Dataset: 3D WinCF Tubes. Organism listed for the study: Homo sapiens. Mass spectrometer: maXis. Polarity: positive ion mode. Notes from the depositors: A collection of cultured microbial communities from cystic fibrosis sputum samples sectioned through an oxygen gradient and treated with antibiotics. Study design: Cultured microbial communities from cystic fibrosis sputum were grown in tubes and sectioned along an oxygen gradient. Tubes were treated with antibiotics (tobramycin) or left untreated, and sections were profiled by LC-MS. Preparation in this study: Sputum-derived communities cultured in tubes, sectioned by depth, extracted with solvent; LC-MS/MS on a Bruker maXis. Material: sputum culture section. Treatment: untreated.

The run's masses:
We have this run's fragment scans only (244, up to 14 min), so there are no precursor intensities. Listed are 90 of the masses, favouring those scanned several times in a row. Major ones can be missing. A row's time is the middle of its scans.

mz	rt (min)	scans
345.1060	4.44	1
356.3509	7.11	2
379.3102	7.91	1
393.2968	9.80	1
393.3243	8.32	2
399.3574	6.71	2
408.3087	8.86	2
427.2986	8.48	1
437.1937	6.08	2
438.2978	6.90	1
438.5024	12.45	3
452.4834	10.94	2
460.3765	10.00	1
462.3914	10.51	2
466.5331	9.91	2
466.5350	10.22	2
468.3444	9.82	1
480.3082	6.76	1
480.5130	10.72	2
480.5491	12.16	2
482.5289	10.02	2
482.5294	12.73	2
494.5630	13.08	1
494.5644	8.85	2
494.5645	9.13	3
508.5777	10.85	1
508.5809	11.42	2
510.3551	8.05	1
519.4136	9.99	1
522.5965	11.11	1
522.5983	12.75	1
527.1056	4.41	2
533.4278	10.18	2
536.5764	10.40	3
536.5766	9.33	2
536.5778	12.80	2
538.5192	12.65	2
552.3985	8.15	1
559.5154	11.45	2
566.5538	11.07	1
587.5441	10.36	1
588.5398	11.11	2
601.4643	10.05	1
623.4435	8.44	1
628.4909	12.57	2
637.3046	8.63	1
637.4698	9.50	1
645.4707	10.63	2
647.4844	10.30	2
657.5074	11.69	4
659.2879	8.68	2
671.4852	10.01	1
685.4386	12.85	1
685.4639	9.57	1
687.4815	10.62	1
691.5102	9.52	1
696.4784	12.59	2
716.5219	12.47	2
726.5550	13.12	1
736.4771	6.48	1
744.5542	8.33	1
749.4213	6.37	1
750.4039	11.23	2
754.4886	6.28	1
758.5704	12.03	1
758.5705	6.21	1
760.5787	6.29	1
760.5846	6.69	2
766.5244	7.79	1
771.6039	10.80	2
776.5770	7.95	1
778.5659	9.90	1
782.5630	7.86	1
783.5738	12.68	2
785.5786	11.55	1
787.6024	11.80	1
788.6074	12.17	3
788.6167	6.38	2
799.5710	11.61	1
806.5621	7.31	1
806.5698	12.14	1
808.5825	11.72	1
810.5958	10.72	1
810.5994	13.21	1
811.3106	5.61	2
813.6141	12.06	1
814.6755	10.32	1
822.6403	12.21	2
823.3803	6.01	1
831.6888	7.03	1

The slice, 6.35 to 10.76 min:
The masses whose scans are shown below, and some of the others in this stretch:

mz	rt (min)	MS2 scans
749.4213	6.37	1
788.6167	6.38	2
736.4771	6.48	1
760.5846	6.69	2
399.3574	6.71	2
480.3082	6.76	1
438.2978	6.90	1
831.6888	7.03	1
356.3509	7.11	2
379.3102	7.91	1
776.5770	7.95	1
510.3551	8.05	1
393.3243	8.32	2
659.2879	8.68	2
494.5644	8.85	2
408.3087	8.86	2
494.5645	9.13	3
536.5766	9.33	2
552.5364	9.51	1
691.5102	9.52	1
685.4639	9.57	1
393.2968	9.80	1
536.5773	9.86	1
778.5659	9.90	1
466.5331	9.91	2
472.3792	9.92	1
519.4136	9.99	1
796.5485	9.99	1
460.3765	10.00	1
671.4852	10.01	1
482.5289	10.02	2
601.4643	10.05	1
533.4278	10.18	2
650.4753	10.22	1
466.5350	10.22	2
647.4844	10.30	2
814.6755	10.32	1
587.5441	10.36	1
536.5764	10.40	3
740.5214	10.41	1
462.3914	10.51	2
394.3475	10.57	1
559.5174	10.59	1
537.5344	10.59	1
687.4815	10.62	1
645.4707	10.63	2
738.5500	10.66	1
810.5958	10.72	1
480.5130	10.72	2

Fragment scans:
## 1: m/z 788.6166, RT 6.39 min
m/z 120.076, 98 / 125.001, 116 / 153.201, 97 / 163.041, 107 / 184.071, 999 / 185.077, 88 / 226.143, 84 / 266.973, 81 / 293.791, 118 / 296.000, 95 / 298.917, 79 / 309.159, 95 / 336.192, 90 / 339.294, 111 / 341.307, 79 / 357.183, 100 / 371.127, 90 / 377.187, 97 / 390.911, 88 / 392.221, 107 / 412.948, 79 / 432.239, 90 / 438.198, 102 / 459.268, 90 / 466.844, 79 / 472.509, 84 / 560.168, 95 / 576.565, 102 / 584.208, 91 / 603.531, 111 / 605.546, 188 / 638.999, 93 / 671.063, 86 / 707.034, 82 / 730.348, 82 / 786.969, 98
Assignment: Assigned product ions: 605.546 C39H73O4+, 603.531 C39H71O4+, 309.159 C17H26O3P+, 226.143 C12H20NO3+. [M+H]+ of PC 36:1, C44H86NO8P (rule-based lipid annotation).

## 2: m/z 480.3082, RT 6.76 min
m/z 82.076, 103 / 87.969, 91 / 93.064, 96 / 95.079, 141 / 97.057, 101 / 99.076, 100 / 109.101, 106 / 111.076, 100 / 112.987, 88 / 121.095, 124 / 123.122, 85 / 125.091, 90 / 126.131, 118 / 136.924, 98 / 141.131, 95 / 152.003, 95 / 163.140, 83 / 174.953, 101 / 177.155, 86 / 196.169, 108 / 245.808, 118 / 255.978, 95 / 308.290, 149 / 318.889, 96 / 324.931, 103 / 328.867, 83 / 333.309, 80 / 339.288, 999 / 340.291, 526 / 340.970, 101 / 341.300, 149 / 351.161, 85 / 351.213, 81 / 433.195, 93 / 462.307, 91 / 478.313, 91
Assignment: Fragments: 339.288 C21H39O3+, 196.169 C12H22NO+, 112.987 C4HO4+, 109.101 C8H13+. LPE 18:1, C23H46NO7P, [M+H]+; lysophosphatidylethanolamine by its class-specific fragments.

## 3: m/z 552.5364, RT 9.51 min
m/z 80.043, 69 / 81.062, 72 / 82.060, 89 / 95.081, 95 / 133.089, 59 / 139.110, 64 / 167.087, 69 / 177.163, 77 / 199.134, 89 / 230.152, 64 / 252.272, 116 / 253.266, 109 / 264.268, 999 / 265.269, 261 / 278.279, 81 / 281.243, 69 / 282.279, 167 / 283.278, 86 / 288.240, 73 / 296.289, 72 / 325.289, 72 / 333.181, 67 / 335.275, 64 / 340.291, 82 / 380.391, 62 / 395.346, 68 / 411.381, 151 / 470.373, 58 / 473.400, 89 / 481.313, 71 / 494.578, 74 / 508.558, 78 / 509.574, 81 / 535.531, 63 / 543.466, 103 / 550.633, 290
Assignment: Fragments: 282.279 C18H36NO+, 264.268 C18H34N+. ceramide; Cer 18:1;O2/17:0; C35H69NO3; [M+H]+.

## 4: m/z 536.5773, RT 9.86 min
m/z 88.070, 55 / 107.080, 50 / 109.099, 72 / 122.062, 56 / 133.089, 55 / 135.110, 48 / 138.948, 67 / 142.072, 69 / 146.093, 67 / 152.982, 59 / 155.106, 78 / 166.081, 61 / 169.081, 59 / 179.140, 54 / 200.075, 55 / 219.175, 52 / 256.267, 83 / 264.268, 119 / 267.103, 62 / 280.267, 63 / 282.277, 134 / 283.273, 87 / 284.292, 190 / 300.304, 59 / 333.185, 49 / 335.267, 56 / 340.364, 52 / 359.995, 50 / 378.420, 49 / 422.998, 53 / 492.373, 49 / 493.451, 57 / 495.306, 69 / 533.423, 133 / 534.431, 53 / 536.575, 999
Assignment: Best ion formula, uncertain: C36H74NO+. A better scan would help confirm this.

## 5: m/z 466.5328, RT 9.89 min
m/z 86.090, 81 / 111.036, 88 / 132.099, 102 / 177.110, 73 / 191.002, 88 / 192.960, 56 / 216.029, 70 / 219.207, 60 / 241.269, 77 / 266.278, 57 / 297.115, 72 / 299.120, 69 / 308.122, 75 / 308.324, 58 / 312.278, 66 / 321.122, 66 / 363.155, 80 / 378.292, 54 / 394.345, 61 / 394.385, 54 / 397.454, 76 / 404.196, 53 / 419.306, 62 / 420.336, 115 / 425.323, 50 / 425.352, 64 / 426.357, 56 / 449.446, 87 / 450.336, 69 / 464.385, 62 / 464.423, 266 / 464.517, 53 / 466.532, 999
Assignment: Best ion formula, uncertain: C32H68N+. A better scan would help confirm this.

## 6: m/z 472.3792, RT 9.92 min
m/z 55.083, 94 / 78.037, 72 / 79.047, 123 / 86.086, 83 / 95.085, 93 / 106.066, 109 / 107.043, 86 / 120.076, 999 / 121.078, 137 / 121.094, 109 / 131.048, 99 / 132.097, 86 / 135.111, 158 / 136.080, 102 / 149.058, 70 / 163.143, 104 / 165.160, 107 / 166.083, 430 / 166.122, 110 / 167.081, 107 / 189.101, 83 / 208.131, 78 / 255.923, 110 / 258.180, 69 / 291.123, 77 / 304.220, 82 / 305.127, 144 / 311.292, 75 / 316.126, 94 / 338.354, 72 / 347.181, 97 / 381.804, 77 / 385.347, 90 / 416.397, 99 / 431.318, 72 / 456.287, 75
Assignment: Assigned ions: 166.122 C10H16NO+, 131.048 C9H7O+, 106.066 C7H8N+, 95.085 C7H11+. Best ion formula, uncertain: C30H50NO3+. Some main peaks are unassigned, so the spectrum may be mixed.

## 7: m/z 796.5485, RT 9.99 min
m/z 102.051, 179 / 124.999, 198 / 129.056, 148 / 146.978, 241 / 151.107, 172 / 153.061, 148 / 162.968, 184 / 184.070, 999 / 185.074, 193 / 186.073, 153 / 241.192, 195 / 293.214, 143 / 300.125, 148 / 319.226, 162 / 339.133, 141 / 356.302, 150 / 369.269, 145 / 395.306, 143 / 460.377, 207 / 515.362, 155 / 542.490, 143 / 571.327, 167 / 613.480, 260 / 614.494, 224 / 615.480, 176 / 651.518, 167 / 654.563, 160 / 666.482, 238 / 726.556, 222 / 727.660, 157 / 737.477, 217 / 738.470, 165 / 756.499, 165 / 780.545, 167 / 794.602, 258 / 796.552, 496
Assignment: Best ion formula, uncertain: C44H79NO9P+.

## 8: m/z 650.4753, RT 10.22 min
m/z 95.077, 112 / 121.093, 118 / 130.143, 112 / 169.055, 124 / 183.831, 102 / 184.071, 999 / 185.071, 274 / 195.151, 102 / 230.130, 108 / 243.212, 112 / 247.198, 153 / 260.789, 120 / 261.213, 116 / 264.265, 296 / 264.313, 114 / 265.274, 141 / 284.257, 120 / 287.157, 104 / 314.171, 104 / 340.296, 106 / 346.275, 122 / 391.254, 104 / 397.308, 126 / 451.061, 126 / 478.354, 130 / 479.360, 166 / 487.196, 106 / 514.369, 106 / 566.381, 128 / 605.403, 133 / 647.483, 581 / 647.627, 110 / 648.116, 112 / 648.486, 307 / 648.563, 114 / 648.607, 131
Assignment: Assigned product ions: 566.381 C28H57NO8P+, 397.308 C20H46O5P+. Fragments are those of a phosphatidylcholine. Mass fits PC 26:0, C34H68NO8P, as [M+H]+.

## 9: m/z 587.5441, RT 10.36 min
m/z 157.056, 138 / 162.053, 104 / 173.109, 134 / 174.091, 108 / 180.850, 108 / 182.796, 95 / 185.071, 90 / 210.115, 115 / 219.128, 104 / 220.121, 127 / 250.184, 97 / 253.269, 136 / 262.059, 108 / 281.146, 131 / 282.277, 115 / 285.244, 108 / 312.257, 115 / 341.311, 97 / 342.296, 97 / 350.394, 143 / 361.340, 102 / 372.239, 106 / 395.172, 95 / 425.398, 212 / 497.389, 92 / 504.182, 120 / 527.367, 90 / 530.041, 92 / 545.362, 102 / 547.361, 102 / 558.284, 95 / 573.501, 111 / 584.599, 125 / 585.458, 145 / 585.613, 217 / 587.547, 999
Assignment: Best ion formula, uncertain: C36H72N2NaO2+. This ion alone may not settle the call.

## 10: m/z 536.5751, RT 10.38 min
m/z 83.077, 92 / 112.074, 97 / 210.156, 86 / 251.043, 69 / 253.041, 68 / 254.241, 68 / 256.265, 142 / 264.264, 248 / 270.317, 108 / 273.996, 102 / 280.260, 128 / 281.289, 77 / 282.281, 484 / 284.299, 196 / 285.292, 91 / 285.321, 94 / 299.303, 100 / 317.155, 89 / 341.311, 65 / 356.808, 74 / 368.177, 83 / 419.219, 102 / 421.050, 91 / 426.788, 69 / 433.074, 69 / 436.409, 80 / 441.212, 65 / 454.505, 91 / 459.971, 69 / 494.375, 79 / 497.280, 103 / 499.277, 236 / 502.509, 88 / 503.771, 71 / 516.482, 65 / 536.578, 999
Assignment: Best ion formula, uncertain: C36H74NO+. A better scan would help confirm this.

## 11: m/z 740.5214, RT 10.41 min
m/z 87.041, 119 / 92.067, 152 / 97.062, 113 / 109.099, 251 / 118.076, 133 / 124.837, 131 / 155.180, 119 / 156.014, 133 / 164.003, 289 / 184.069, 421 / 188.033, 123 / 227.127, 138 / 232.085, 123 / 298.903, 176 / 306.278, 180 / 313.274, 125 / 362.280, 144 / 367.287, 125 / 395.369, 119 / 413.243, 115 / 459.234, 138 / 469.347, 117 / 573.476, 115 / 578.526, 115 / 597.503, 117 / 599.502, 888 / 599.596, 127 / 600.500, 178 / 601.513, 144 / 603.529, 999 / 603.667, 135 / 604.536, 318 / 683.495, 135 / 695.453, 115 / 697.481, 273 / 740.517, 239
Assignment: Assigned product ions: 697.481 C39H70O8P+, 600.500 C38H66NO4+, 599.502 C39H67O4+, 306.278 C20H36NO+. Best ion formula, uncertain: C41H75NO8P+. Class: Glycerophospholipids.

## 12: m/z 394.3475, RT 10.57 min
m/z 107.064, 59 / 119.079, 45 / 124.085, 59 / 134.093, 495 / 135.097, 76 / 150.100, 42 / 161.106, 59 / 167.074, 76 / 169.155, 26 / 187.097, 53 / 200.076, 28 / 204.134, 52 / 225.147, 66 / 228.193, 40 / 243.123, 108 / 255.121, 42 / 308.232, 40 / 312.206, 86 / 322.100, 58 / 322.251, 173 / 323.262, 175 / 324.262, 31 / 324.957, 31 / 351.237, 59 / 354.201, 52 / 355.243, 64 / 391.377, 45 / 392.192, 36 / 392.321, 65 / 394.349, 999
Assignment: Ion formula C28H44N+; adduct and structure open. A better scan would help confirm this.

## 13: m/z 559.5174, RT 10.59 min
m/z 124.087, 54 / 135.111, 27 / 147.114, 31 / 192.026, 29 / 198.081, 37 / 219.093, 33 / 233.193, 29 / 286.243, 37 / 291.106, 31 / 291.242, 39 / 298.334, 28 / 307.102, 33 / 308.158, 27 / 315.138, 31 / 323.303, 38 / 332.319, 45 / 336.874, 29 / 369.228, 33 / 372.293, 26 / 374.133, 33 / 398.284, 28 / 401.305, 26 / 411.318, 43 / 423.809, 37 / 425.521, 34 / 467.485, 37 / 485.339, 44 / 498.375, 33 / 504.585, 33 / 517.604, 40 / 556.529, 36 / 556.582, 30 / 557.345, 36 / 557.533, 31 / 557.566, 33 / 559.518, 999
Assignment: Ion formula C34H68N2NaO2+; adduct and structure open. This ion alone may not settle the call.

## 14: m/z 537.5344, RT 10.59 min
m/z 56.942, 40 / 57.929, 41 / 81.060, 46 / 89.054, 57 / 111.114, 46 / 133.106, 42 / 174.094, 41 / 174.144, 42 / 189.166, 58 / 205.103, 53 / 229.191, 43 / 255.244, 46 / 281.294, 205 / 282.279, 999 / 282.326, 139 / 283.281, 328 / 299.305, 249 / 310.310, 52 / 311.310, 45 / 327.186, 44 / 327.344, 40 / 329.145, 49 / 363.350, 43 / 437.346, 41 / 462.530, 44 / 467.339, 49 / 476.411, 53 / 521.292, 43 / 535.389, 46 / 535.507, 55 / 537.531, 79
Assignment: Best ion formula, uncertain: C34H69N2O2+. A better scan would help confirm this.
Possible structures for C34H68N2O2 [M+H]+ (probability):
- N-[2-(hexadecanoylamino)ethyl]hexadecanamide, CCCCCCCCCCCCCCCC(=O)NCCNC(=O)CCCCCCCCCCCCCCC (0.24)
- 2-hexyl-N-[2-(2-hexyldecanoylamino)ethyl]decanamide, CCCCCCCCC(CCCCCC)C(=O)NCCNC(=O)C(CCCCCC)CCCCCCCC (0.03)
- none of these (0.73)

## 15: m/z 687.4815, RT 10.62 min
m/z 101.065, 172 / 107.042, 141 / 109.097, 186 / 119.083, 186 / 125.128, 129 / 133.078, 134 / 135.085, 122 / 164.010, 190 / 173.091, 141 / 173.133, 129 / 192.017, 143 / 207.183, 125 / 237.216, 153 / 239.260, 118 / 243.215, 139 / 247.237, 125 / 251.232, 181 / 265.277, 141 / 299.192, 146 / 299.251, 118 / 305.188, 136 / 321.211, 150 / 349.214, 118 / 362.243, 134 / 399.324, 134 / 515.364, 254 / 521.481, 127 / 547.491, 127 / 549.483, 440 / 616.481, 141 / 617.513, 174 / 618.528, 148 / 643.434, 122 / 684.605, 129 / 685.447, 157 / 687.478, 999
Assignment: Best ion formula, uncertain: C37H69NO8P+. What was isolated is the M+1 isotope of that ion.

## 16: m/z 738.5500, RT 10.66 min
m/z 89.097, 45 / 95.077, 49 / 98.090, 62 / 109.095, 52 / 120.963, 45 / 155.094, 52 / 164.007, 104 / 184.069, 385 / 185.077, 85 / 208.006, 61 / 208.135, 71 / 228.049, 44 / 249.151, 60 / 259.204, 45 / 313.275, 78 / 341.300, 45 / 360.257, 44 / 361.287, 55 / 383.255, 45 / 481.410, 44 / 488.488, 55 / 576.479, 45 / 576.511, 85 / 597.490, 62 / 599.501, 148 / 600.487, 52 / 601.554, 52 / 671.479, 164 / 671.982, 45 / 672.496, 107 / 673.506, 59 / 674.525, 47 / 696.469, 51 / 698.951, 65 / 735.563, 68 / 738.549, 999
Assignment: Best ion formula, uncertain: C40H77NNaO9+. This ion alone may not settle the call.

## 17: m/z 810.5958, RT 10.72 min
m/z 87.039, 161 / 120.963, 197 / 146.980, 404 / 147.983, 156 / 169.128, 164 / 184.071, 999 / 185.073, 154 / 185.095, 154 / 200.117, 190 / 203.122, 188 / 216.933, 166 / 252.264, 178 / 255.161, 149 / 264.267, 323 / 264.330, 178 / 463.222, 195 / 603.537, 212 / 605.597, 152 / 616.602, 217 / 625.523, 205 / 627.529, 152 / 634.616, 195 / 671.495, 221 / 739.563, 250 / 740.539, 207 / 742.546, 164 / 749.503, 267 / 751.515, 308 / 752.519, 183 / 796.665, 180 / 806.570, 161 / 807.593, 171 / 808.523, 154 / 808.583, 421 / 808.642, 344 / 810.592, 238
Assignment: Assigned product ions: 739.563 C43H80O7P+, 671.495 C38H72O7P+, 264.267 C18H34N+. Best ion formula, uncertain: C46H85NO8P+.

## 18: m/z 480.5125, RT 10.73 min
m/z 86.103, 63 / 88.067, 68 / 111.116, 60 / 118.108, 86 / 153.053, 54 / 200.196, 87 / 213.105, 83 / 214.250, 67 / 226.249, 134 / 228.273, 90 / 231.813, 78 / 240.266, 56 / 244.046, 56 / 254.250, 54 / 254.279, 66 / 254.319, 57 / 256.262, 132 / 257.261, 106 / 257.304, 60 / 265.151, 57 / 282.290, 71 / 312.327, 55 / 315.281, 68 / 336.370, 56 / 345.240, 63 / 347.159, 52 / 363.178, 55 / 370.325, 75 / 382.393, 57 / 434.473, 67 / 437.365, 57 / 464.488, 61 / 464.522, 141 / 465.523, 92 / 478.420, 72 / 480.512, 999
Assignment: Peaks explained: 434.473 C30H60N+, 256.262 C16H34NO+, 111.116 C8H15+. Best ion formula, uncertain: C32H66NO+.

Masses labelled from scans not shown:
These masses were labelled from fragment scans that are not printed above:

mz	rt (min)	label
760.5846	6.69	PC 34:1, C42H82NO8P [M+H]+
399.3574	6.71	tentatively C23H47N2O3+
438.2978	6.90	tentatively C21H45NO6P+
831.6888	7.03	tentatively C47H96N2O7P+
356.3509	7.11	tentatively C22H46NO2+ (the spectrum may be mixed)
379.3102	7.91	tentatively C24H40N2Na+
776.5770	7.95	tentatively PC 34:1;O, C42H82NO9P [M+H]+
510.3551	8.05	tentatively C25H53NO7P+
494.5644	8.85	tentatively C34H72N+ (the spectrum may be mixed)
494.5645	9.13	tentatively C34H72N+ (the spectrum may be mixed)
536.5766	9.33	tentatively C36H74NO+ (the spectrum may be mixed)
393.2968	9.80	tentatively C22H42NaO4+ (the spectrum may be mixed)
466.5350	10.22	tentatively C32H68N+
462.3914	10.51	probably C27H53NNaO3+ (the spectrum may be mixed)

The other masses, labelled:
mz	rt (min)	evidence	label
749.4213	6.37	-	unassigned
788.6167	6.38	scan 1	PC 36:1, C44H86NO8P [M+H]+
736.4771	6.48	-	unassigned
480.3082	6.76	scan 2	LPE 18:1, C23H46NO7P [M+H]+
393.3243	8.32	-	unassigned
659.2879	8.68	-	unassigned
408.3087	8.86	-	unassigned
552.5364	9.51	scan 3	Cer 18:1;O2/17:0, C35H69NO3 [M+H]+
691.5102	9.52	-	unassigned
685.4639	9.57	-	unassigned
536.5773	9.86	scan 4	tentatively C36H74NO+
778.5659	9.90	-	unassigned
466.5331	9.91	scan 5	tentatively C32H68N+
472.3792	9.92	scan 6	tentatively C30H50NO3+ (the spectrum may be mixed)
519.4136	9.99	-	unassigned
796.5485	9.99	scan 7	tentatively C44H79NO9P+
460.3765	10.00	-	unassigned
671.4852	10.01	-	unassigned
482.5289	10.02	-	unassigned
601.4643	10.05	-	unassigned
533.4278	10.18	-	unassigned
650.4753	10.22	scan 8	PC 26:0, C34H68NO8P [M+H]+
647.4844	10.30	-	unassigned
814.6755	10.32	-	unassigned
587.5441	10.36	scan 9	tentatively C36H72N2NaO2+
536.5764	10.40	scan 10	tentatively C36H74NO+
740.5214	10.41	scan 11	tentatively C41H75NO8P+
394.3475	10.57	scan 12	probably C28H44N+
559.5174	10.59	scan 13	probably C34H68N2NaO2+
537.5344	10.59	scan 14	tentatively C34H69N2O2+
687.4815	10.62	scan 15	perhaps an isotope peak of C37H69NO8P+
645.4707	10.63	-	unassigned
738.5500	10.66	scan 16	tentatively C40H77NNaO9+
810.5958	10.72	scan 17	tentatively C46H85NO8P+
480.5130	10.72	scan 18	tentatively C32H66NO+